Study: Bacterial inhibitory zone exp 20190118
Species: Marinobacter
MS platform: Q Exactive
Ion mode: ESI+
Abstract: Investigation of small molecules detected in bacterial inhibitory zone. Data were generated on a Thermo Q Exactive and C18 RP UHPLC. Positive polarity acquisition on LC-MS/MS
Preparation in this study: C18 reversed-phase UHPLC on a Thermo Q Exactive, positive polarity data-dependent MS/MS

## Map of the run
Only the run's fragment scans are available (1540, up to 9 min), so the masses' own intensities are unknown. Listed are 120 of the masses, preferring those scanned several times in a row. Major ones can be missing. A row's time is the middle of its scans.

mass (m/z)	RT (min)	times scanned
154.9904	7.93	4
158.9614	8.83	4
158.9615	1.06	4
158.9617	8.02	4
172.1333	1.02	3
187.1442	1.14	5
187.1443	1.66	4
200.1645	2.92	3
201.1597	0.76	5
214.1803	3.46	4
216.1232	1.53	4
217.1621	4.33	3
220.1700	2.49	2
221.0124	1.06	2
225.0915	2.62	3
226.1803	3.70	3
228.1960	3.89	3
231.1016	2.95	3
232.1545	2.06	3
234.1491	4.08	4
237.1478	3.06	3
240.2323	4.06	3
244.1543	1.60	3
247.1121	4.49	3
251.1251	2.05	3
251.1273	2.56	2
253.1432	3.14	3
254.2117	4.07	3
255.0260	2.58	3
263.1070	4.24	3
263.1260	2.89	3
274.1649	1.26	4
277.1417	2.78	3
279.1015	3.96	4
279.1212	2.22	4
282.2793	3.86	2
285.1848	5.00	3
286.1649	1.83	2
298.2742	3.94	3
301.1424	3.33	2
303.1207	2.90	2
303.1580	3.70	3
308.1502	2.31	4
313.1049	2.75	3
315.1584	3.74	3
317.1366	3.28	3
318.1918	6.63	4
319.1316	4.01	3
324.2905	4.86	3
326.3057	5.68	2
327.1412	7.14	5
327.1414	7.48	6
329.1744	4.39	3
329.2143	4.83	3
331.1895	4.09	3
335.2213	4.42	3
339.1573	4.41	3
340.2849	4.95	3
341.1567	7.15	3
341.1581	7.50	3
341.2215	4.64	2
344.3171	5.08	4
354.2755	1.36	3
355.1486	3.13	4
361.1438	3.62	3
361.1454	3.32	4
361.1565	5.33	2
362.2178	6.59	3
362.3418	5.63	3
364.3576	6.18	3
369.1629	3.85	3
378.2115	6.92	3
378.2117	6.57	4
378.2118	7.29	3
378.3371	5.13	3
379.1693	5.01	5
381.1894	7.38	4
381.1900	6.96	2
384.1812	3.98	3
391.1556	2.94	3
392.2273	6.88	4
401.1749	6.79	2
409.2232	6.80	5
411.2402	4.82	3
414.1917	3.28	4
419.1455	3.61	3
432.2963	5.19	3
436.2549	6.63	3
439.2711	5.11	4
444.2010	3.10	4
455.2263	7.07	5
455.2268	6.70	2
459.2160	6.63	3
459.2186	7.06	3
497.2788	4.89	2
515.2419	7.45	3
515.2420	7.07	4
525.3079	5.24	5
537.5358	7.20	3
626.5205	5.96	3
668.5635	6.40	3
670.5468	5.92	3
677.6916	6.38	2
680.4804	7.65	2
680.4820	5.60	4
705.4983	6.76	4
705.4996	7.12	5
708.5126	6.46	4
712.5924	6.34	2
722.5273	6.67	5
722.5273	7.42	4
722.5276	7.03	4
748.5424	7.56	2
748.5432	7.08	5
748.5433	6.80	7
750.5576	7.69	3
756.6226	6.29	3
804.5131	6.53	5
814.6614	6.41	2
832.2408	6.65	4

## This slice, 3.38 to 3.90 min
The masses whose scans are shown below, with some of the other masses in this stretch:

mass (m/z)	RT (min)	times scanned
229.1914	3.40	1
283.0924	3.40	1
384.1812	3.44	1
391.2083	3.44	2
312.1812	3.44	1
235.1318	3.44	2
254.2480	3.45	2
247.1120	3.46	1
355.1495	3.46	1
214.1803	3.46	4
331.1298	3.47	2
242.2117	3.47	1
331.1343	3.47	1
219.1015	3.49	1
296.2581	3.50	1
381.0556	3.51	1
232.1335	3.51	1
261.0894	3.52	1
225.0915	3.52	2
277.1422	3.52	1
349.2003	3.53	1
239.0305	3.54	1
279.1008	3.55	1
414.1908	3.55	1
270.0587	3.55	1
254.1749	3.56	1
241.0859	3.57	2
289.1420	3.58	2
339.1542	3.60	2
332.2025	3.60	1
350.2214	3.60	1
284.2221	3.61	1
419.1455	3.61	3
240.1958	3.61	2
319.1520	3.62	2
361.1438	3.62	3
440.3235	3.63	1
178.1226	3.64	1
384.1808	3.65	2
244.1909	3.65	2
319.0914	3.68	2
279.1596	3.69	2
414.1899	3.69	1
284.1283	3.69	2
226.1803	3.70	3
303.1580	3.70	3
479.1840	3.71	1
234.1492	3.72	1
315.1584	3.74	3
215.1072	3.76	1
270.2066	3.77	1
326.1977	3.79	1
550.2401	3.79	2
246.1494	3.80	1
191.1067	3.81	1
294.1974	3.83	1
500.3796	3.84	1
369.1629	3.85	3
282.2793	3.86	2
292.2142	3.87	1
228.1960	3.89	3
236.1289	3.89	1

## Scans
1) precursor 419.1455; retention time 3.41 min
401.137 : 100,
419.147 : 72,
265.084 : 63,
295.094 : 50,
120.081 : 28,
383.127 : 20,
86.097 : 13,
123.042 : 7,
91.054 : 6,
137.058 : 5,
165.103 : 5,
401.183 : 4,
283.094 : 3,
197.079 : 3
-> Losses from the precursor: H2O to 401.137, 2 H2O to 383.127. Ranked ion formulas (unconfirmed): C20H23N2O8+, score 0.66. The first would be C20H22N2O8 as [M+H]+. Assuming C20H23N2O8+: peaks explained: 401.137 C20H21N2O7+, 383.127 C20H19N2O6+, 165.103 C9H13N2O+, 120.081 C8H10N+, 91.054 C7H7+, 86.097 C5H12N+. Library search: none.

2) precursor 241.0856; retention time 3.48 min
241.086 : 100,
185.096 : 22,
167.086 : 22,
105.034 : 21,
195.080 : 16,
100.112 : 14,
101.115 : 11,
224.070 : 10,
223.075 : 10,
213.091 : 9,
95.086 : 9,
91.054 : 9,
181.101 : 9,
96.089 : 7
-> Composition C15H13O3+; not identified further.
Annotated peaks: 91.054 = C7H7+; 105.034 = C7H5O+; 167.086 = C13H11+ (loss of C2H2O3); 185.096 = C13H13O+ (loss of C2O2); 195.080 = C14H11O+ (loss of CH2O2); 213.091 = C14H13O2+ (loss of CO); 223.075 = C15H11O2+ (loss of H2O); 241.086 = C15H13O3+ (precursor)

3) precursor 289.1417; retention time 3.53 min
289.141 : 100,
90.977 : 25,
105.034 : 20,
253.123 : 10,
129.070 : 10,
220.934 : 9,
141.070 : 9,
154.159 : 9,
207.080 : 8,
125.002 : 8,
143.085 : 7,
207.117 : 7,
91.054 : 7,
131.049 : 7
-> Losses from the precursor: 2 H2O to 253.123, C6H10O4 to 143.085. By mass alone: 154.159 C10H20N+, 91.054 C7H7+. No confident formula. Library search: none.

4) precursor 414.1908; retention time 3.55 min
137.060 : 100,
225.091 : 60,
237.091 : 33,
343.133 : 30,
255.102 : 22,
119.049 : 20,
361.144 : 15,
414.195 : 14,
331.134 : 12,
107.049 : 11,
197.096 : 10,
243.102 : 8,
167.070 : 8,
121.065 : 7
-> [M+NH4]+ of C23H24O6; a weak lead is OCc1cc(CO)c(O)c(Cc2cc(Cc3cccc(CO)c3O)ccc2O)c1 or something close to it. Class: Benzene and substituted derivatives.
Annotated peaks: 107.049 = C7H7O+; 119.049 = C8H7O+; 121.065 = C8H9O+; 137.060 = C8H9O2+; 167.070 = C9H11O3+; 197.096 = C14H13O+; 225.091 = C15H13O2+; 237.091 = C16H13O2+; 243.102 = C15H15O3+; 255.102 = C16H15O3+; 331.134 = C22H19O3+; 343.133 = C23H19O3+; 361.144 = C23H21O4+ (loss of 2 H2O + NH3); 414.195 = C23H28NO6+ (precursor)

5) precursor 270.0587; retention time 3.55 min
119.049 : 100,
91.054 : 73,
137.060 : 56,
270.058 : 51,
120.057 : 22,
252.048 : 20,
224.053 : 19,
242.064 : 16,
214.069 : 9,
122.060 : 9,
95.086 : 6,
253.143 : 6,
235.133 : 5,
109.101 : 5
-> C15H12NO2S+; most likely C15H11NO2S as [M+H]+. No structure assigned.
Structure candidates for C15H11NO2S [M+H]+, most likely first: O=C(COc1nc2ccccc2s1)c1ccccc1 (in silico): 0.09; 3-phenacyl-1,3-benzothiazol-2-one, O=C(Cn1c(=O)sc2ccccc21)c1ccccc1: 0.05; something else: 0.86
Annotated peaks: 91.054 = C7H7+; 119.049 = C8H7O+; 122.060 = C7H8NO+; 214.069 = C13H12NS+ (loss of C2O2); 224.053 = C14H10NS+ (loss of CH2O2); 242.064 = C14H12NOS+ (loss of CO); 252.048 = C15H10NOS+ (loss of H2O); 270.058 = C15H12NO2S+ (precursor)

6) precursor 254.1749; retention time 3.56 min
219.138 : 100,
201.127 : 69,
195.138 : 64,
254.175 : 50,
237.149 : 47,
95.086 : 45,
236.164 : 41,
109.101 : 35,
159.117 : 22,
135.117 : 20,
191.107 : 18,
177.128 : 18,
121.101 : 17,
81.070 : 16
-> Composition C14H24NO3+; not identified further.
Annotated peaks: 81.070 = C6H9+; 95.086 = C7H11+; 109.101 = C8H13+; 121.101 = C9H13+; 135.117 = C10H15+; 159.117 = C12H15+; 177.128 = C12H17O+ (loss of C2H7NO2); 191.107 = C12H15O2+; 195.138 = C12H19O2+ (loss of C2H5NO); 201.127 = C14H17O+ (loss of 2 H2O + NH3); 219.138 = C14H19O2+ (loss of H2O + NH3); 236.164 = C14H22NO2+ (loss of H2O); 237.149 = C14H21O3+ (loss of NH3); 254.175 = C14H24NO3+ (precursor)

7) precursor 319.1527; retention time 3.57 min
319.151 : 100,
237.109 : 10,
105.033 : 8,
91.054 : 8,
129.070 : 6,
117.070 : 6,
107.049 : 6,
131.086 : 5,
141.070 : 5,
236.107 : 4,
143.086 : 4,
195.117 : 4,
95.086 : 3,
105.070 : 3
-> By mass alone: 143.086 C11H11+, 141.070 C11H9+, 131.086 C10H11+, 129.070 C10H9+, 117.070 C9H9+, 95.086 C7H11+, 91.054 C7H7+. No confident formula. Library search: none.

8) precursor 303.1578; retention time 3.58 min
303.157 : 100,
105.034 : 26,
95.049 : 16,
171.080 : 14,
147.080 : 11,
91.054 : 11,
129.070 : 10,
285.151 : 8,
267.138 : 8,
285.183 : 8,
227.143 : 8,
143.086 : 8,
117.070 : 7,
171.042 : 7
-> Composition C18H23O4+; not identified further.
Annotated peaks: 91.054 = C7H7+; 95.049 = C6H7O+; 105.034 = C7H5O+; 117.070 = C9H9+; 129.070 = C10H9+; 143.086 = C11H11+; 147.080 = C10H11O+; 171.080 = C12H11O+; 227.143 = C16H19O+ (loss of C2H4O3); 267.138 = C18H19O2+ (loss of 2 H2O); 285.151 = C18H21O3+ (loss of H2O); 303.157 = C18H23O4+ (precursor)

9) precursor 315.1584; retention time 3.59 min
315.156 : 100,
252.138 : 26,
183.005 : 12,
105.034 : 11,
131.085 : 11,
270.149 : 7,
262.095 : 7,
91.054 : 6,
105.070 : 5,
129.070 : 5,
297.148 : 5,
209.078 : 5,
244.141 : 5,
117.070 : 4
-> Composition C19H23O4+; not identified further.
Annotated peaks: 91.054 = C7H7+; 105.034 = C7H5O+; 105.070 = C8H9+; 117.070 = C9H9+; 129.070 = C10H9+; 131.085 = C10H11+; 297.148 = C19H21O3+ (loss of H2O); 315.156 = C19H23O4+ (precursor)

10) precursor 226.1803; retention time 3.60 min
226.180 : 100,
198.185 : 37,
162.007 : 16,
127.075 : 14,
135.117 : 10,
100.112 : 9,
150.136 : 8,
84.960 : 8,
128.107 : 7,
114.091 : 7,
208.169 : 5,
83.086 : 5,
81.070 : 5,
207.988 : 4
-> C13H24NO2+; most likely C13H23NO2 as [M+H]+. No structure assigned.
Annotated peaks: 81.070 = C6H9+; 83.086 = C6H11+; 100.112 = C6H14N+; 114.091 = C6H12NO+; 127.075 = C7H11O2+ (loss of C6H13N); 128.107 = C7H14NO+ (loss of C6H10O); 135.117 = C10H15+ (loss of C3H9NO2); 198.185 = C12H24NO+ (loss of CO); 208.169 = C13H22NO+ (loss of H2O); 226.180 = C13H24NO2+ (precursor)

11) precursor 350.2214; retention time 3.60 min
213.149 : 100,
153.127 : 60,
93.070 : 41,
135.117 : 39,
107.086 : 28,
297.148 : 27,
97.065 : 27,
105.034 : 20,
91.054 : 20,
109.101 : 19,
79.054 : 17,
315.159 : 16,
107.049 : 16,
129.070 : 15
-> C16H32NO7+; most likely C16H28O7 as [M+NH4]+. No structure assigned.
Annotated peaks: 79.054 = C6H7+; 91.054 = C7H7+; 93.070 = C7H9+; 97.065 = C6H9O+; 105.034 = C7H5O+; 107.049 = C7H7O+; 107.086 = C8H11+; 109.101 = C8H13+; 129.070 = C10H9+; 135.117 = C10H15+; 153.127 = C10H17O+; 213.149 = C12H21O3+

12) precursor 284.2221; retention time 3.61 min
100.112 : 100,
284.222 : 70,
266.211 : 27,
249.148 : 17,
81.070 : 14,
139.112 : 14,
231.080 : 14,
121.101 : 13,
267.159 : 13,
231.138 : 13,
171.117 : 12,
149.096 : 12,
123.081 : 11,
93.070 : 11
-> Composition C16H30NO3+; not identified further.
Annotated peaks: 81.070 = C6H9+; 93.070 = C7H9+; 100.112 = C6H14N+; 121.101 = C9H13+; 123.081 = C8H11O+; 139.112 = C9H15O+; 149.096 = C10H13O+; 171.117 = C13H15+; 266.211 = C16H28NO2+ (loss of H2O); 284.222 = C16H30NO3+ (precursor)

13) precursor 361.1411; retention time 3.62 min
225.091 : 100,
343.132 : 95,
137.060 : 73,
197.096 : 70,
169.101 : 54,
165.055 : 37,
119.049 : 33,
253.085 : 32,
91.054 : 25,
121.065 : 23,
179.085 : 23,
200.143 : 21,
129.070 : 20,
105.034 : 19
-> Elutes with scan 4, and together they fit one molecule, C23H24O6, as [M+NH4]+ there and [M+H-2H2O]+ here. The ion is then C23H21O4+.
Annotated peaks: 91.054 = C7H7+; 105.034 = C7H5O+; 119.049 = C8H7O+; 121.065 = C8H9O+; 129.070 = C10H9+; 137.060 = C8H9O2+; 165.055 = C9H9O3+; 169.101 = C13H13+; 179.085 = C14H11+; 197.096 = C14H13O+; 225.091 = C15H13O2+; 253.085 = C16H13O3+; 343.132 = C23H19O3+ (loss of H2O)

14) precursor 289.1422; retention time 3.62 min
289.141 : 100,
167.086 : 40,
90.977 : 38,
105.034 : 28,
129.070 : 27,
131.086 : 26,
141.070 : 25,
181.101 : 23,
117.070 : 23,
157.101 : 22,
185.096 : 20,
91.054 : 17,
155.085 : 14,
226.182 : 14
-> Tentative composition C17H21O4+.
Annotated peaks: 91.054 = C7H7+; 105.034 = C7H5O+; 117.070 = C9H9+; 129.070 = C10H9+; 131.086 = C10H11+; 141.070 = C11H9+; 155.085 = C12H11+; 157.101 = C12H13+; 167.086 = C13H11+; 181.101 = C14H13+; 185.096 = C13H13O+; 289.141 = C17H21O4+ (precursor)

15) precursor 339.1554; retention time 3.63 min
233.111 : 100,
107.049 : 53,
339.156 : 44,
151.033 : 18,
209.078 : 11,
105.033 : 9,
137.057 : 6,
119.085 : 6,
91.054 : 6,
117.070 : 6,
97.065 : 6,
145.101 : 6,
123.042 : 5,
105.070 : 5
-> C20H23N2OS+; most likely C20H22N2OS as [M+H]+. No structure assigned.
Annotated peaks: 91.054 = C7H7+; 97.065 = C6H9O+; 105.033 = C7H5O+; 105.070 = C8H9+; 107.049 = C7H7O+; 117.070 = C9H9+; 119.085 = C9H11+; 145.101 = C11H13+; 151.033 = C7H7N2S+; 233.111 = C13H17N2S+; 339.156 = C20H23N2OS+ (precursor)

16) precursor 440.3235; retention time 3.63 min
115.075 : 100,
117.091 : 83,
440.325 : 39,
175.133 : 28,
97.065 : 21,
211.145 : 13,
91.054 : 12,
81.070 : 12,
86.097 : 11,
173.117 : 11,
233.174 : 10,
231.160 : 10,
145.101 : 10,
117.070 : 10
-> C21H46NO8+; most likely C21H42O8 as [M+NH4]+. No structure assigned. This scan alone may not settle the call.
Structure candidates for C21H42O8 [M+NH4]+, most likely first: CC(O)COC(C)COC(C)COC(C)COC(C)COC(C)COCC1CO1 (in silico): 0.11; something else: 0.89
Annotated peaks: 81.070 = C6H9+; 91.054 = C7H7+; 97.065 = C6H9O+; 115.075 = C6H11O2+; 117.070 = C9H9+; 117.091 = C6H13O2+; 145.101 = C11H13+; 173.117 = C9H17O3+; 175.133 = C9H19O3+; 231.160 = C12H23O4+; 233.174 = C12H25O4+; 440.325 = C21H46NO8+ (precursor)

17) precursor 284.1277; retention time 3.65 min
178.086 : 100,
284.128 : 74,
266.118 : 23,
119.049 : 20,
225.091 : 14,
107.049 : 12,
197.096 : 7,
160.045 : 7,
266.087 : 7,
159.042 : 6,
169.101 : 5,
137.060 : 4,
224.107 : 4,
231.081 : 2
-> Composition C17H18NO3+; not identified further.
Annotated peaks: 107.049 = C7H7O+; 119.049 = C8H7O+; 137.060 = C8H9O2+; 169.101 = C13H13+; 178.086 = C10H12NO2+; 197.096 = C14H13O+ (loss of C3H5NO2); 225.091 = C15H13O2+ (loss of C2H5NO); 266.118 = C17H16NO2+ (loss of H2O); 284.128 = C17H18NO3+ (precursor)

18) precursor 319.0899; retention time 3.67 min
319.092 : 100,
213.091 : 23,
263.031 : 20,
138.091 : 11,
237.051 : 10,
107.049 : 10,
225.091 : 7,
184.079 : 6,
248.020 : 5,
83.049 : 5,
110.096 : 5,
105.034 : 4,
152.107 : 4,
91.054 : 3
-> C16H19N2OS2+; most likely C16H18N2OS2 as [M+H]+. No structure assigned. This scan alone may not settle the call.
Annotated peaks: 83.049 = C5H7O+; 91.054 = C7H7+; 105.034 = C7H5O+; 107.049 = C7H7O+; 110.096 = C7H12N+; 138.091 = C8H12NO+; 152.107 = C9H14NO+; 184.079 = C9H14NOS+; 237.051 = C11H13N2S2+ (loss of C5H6O); 248.020 = C12H10NOS2+ (loss of C4H9N); 263.031 = C12H11N2OS2+ (loss of C4H8); 319.092 = C16H19N2OS2+ (precursor)

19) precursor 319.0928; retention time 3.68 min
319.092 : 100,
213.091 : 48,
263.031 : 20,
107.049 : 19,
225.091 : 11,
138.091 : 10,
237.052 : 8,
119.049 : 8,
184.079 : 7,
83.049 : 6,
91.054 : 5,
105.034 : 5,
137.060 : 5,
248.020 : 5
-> C16H19N2OS2+; most likely C16H18N2OS2 as [M+H]+. No structure assigned. This scan alone may not settle the call.
Annotated peaks: 83.049 = C5H7O+; 91.054 = C7H7+; 105.034 = C7H5O+; 107.049 = C7H7O+; 119.049 = C8H7O+; 138.091 = C8H12NO+; 184.079 = C9H14NOS+; 237.052 = C11H13N2S2+ (loss of C5H6O); 248.020 = C12H10NOS2+ (loss of C4H9N); 263.031 = C12H11N2OS2+ (loss of C4H8); 319.092 = C16H19N2OS2+ (precursor)

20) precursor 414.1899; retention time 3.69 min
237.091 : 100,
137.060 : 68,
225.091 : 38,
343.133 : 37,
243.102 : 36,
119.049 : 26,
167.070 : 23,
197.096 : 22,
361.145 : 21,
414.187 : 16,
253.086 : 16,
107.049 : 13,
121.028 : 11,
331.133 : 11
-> [M+NH4]+ of C23H24O6; a weak lead is OCc1cc(CO)c(O)c(Cc2cc(Cc3cccc(CO)c3O)ccc2O)c1 or something close to it.
Annotated peaks: 107.049 = C7H7O+; 119.049 = C8H7O+; 121.028 = C7H5O2+; 137.060 = C8H9O2+; 167.070 = C9H11O3+; 197.096 = C14H13O+; 225.091 = C15H13O2+; 237.091 = C16H13O2+; 243.102 = C15H15O3+; 253.086 = C16H13O3+; 331.133 = C22H19O3+; 343.133 = C23H19O3+; 361.145 = C23H21O4+ (loss of 2 H2O + NH3); 414.187 = C23H28NO6+ (precursor)

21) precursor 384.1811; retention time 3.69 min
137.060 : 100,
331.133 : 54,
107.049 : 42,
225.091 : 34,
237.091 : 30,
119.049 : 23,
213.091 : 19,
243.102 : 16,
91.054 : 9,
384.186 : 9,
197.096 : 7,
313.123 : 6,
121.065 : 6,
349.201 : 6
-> [M+NH4]+ of C22H22O5; a weak lead is 2,6-bis[[2-hydroxy-3-(hydroxymethyl)phenyl]methyl]phenol, OCc1cccc(Cc2cccc(Cc3cccc(CO)c3O)c2O)c1O or something close to it.
Structure candidates for C22H22O5 [M+NH4]+, most likely first: 2,6-bis[[2-hydroxy-3-(hydroxymethyl)phenyl]methyl]phenol, OCc1cccc(Cc2cccc(Cc3cccc(CO)c3O)c2O)c1O: 0.27; something else: 0.73
Annotated peaks: 91.054 = C7H7+; 107.049 = C7H7O+; 119.049 = C8H7O+; 121.065 = C8H9O+; 137.060 = C8H9O2+; 197.096 = C14H13O+; 213.091 = C14H13O2+; 225.091 = C15H13O2+; 237.091 = C16H13O2+; 243.102 = C15H15O3+; 313.123 = C22H17O2+; 331.133 = C22H19O3+ (loss of 2 H2O + NH3)

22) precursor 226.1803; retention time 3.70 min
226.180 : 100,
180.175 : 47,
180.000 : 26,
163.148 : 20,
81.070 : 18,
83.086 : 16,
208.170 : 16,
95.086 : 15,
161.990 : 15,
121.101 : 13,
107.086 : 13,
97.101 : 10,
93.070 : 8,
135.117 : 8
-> Composition C13H24NO2+; not identified further.
Structure candidates, most likely first: 13-amino-13-oxotridecanoic acid, NC(=O)CCCCCCCCCCCC(=O)O as [M+H-H2O]+ (in silico): 0.09; azacyclotetradecane-2,14-dione, O=C1CCCCCCCCCCCC(=O)N1 as [M+H]+: 0.03; 12-(methylamino)-12-oxododecanoic acid, CNC(=O)CCCCCCCCCCC(=O)O as [M+H-H2O]+: 0.03; something else: 0.85
Annotated peaks: 81.070 = C6H9+; 83.086 = C6H11+; 93.070 = C7H9+; 95.086 = C7H11+; 97.101 = C7H13+; 107.086 = C8H11+; 121.101 = C9H13+; 135.117 = C10H15+ (loss of C3H9NO2); 163.148 = C12H19+ (loss of CH5NO2); 180.175 = C12H22N+ (loss of CH2O2); 208.170 = C13H22NO+ (loss of H2O); 226.180 = C13H24NO2+ (precursor)

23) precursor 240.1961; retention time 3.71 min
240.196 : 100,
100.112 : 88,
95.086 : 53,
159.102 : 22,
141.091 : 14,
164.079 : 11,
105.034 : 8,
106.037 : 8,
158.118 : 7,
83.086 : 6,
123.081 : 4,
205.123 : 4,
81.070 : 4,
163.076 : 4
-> Tentative composition C14H26NO2+.
Annotated peaks: 81.070 = C6H9+; 83.086 = C6H11+; 95.086 = C7H11+; 100.112 = C6H14N+; 105.034 = C7H5O+; 123.081 = C8H11O+; 141.091 = C8H13O2+ (loss of C6H13N); 158.118 = C8H16NO2+ (loss of C6H10); 240.196 = C14H26NO2+ (precursor)

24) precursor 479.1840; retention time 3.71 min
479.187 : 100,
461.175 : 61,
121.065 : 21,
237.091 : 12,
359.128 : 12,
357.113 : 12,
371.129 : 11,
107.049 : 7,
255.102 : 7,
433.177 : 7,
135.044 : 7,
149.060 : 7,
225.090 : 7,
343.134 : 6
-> Tentative composition C31H27O5+.
Annotated peaks: 107.049 = C7H7O+; 121.065 = C8H9O+; 135.044 = C8H7O2+; 149.060 = C9H9O2+; 225.090 = C15H13O2+; 237.091 = C16H13O2+; 255.102 = C16H15O3+; 343.134 = C23H19O3+; 357.113 = C23H17O4+; 359.128 = C23H19O4+; 371.129 = C24H19O4+; 433.177 = C30H25O3+ (loss of CH2O2); 461.175 = C31H25O4+ (loss of H2O); 479.187 = C31H27O5+ (precursor)

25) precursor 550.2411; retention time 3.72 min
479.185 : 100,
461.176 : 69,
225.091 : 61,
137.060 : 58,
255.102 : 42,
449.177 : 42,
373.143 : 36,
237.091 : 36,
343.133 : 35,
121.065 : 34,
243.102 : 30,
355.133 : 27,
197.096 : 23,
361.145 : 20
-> [M+NH4]+ of C31H32O8; a weak lead is OCc1cc(Cc2cc(Cc3cc(CO)c(O)c(Cc4cccc(CO)c4O)c3)cc(CO)c2O)ccc1O or something close to it.
Annotated peaks: 121.065 = C8H9O+; 137.060 = C8H9O2+; 197.096 = C14H13O+; 225.091 = C15H13O2+; 237.091 = C16H13O2+; 243.102 = C15H15O3+; 255.102 = C16H15O3+; 343.133 = C23H19O3+; 355.133 = C24H19O3+; 361.145 = C23H21O4+; 373.143 = C24H21O4+; 449.177 = C30H25O4+; 461.176 = C31H25O4+; 479.185 = C31H27O5+

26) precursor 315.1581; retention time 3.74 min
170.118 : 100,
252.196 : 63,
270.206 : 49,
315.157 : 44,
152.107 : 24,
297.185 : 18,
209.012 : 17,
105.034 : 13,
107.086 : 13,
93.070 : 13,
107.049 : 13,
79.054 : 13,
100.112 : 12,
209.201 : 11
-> Composition C19H23O4+; not identified further. This scan alone may not settle the call. Some main peaks are unassigned, so the spectrum may be mixed.

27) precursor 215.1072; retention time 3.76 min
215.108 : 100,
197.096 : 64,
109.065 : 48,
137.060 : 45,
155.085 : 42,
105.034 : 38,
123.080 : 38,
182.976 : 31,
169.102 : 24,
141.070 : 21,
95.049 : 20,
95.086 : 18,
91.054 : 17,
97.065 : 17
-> C14H15O2+; most likely C14H14O2 as [M+H]+. No structure assigned.
Annotated peaks: 91.054 = C7H7+; 95.049 = C6H7O+; 95.086 = C7H11+; 97.065 = C6H9O+; 105.034 = C7H5O+; 109.065 = C7H9O+; 123.080 = C8H11O+ (loss of C6H4O); 137.060 = C8H9O2+ (loss of C6H6); 141.070 = C11H9+ (loss of C3H6O2); 155.085 = C12H11+ (loss of C2H4O2); 169.102 = C13H13+ (loss of CH2O2); 197.096 = C14H13O+ (loss of H2O); 215.108 = C14H15O2+ (precursor)

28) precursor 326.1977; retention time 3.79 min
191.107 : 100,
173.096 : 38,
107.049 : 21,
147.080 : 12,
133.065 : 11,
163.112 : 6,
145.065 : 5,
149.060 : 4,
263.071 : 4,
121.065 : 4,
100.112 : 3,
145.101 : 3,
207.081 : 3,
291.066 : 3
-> Ranked ion formulas (unconfirmed): C17H28NO5+, score 0.19. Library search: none. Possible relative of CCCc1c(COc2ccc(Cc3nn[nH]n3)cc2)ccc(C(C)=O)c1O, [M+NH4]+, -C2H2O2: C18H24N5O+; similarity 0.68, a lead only.

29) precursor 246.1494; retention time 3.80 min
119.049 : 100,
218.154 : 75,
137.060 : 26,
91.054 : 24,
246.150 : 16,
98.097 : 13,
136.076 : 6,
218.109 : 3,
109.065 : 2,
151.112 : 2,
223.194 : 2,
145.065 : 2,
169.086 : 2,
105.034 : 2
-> Tentative composition C15H20NO2+. This ion alone may not settle the call.
Annotated peaks: 91.054 = C7H7+; 98.097 = C6H12N+; 119.049 = C8H7O+; 136.076 = C8H10NO+; 137.060 = C8H9O2+; 218.154 = C14H20NO+ (loss of CO); 246.150 = C15H20NO2+ (precursor)

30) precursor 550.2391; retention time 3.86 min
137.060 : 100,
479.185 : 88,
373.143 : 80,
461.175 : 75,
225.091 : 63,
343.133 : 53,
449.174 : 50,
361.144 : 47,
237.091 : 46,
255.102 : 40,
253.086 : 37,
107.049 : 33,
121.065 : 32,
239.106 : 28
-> [M+NH4]+ of C31H32O8; a weak lead is OCc1cc(Cc2cc(Cc3cc(CO)c(O)c(Cc4cccc(CO)c4O)c3)cc(CO)c2O)ccc1O or something close to it.
Annotated peaks: 107.049 = C7H7O+; 121.065 = C8H9O+; 137.060 = C8H9O2+; 225.091 = C15H13O2+; 237.091 = C16H13O2+; 239.106 = C16H15O2+; 253.086 = C16H13O3+; 255.102 = C16H15O3+; 343.133 = C23H19O3+; 361.144 = C23H21O4+; 373.143 = C24H21O4+; 449.174 = C30H25O4+; 461.175 = C31H25O4+; 479.185 = C31H27O5+

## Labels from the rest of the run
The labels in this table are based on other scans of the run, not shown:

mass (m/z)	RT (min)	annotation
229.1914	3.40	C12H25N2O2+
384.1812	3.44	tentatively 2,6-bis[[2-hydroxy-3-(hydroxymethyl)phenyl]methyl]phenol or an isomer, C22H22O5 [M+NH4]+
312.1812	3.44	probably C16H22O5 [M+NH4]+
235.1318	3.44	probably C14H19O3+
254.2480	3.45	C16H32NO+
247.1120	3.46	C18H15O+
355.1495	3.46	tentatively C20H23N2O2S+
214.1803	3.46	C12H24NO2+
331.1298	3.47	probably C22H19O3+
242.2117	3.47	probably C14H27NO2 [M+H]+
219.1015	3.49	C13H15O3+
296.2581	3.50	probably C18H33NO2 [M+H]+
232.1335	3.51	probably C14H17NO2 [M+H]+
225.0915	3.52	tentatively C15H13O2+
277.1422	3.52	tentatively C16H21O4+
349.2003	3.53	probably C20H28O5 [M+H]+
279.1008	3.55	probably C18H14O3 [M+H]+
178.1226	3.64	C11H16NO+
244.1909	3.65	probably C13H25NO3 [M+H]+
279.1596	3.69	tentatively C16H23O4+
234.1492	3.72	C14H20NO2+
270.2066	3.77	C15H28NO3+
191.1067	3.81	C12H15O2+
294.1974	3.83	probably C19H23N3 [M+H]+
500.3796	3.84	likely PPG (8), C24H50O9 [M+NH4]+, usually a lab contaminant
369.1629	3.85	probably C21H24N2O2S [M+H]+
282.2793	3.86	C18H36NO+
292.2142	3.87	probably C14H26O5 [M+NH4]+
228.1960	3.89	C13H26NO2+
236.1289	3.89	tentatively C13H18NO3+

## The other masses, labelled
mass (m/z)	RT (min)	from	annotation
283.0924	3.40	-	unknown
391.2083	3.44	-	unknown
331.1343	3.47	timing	probably [M+H-2H2O]+ of the molecule that gives 384.1812 (C22H22O5)
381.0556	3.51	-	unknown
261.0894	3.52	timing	probably [M+H-H2O]+ of the molecule that gives 279.1008 (C18H14O3)
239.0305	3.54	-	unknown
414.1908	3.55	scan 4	tentatively OCc1cc(CO)c(O)c(Cc2cc(Cc3cccc(CO)c3O)ccc2O)c1 or an isomer, C23H24O6 [M+NH4]+
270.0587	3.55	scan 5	probably C15H11NO2S [M+H]+
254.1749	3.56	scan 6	C14H24NO3+
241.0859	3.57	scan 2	C15H13O3+
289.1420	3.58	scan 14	tentatively C17H21O4+
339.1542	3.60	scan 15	probably C20H22N2OS [M+H]+
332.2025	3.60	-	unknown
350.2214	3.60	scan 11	probably C16H28O7 [M+NH4]+
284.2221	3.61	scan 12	C16H30NO3+
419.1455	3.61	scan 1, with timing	probably [M+Na]+ of the molecule that gives 414.1899 (C23H24O6)
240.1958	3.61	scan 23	tentatively C14H26NO2+
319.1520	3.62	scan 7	unknown
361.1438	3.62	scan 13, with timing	probably [M+H-2H2O]+ of the molecule that gives 414.1899 (C23H24O6)
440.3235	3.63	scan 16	probably C21H42O8 [M+NH4]+
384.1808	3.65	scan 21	tentatively 2,6-bis[[2-hydroxy-3-(hydroxymethyl)phenyl]methyl]phenol or an isomer, C22H22O5 [M+NH4]+
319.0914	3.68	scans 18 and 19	probably C16H18N2OS2 [M+H]+
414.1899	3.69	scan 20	tentatively OCc1cc(CO)c(O)c(Cc2cc(Cc3cccc(CO)c3O)ccc2O)c1 or an isomer, C23H24O6 [M+NH4]+
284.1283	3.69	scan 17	C17H18NO3+
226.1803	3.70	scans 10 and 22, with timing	probably [M+H-H2O]+ of the molecule that gives 244.1909 (C13H25NO3)
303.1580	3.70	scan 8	C18H23O4+
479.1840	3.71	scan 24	tentatively C31H27O5+
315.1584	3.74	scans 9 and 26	C19H23O4+
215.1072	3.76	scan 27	probably C14H14O2 [M+H]+
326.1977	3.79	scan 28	unknown
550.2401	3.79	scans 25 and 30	tentatively OCc1cc(Cc2cc(Cc3cc(CO)c(O)c(Cc4cccc(CO)c4O)c3)cc(CO)c2O)ccc1O or an isomer, C31H32O8 [M+NH4]+
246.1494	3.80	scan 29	tentatively C15H20NO2+

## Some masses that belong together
- At 3.44 min, 2 masses probably come from one molecule, tentatively 2,6-bis[[2-hydroxy-3-(hydroxymethyl)phenyl]methyl]phenol or an isomer (C22H22O5): 384.1812 [M+NH4]+ and 331.1343 [M+H-2H2O]+.
- At 3.55 min, 2 masses probably come from one molecule, C18H14O3: 279.1008 [M+H]+ and 261.0894 [M+H-H2O]+.
- At 3.65 min, 2 masses probably come from one molecule, C13H25NO3: 244.1909 [M+H]+ and 226.1803 [M+H-H2O]+.
- At 3.69 min, 3 masses probably come from one molecule, tentatively OCc1cc(CO)c(O)c(Cc2cc(Cc3cccc(CO)c3O)ccc2O)c1 or an isomer (C23H24O6): 414.1899 [M+NH4]+, 419.1455 [M+Na]+ and 361.1438 [M+H-2H2O]+.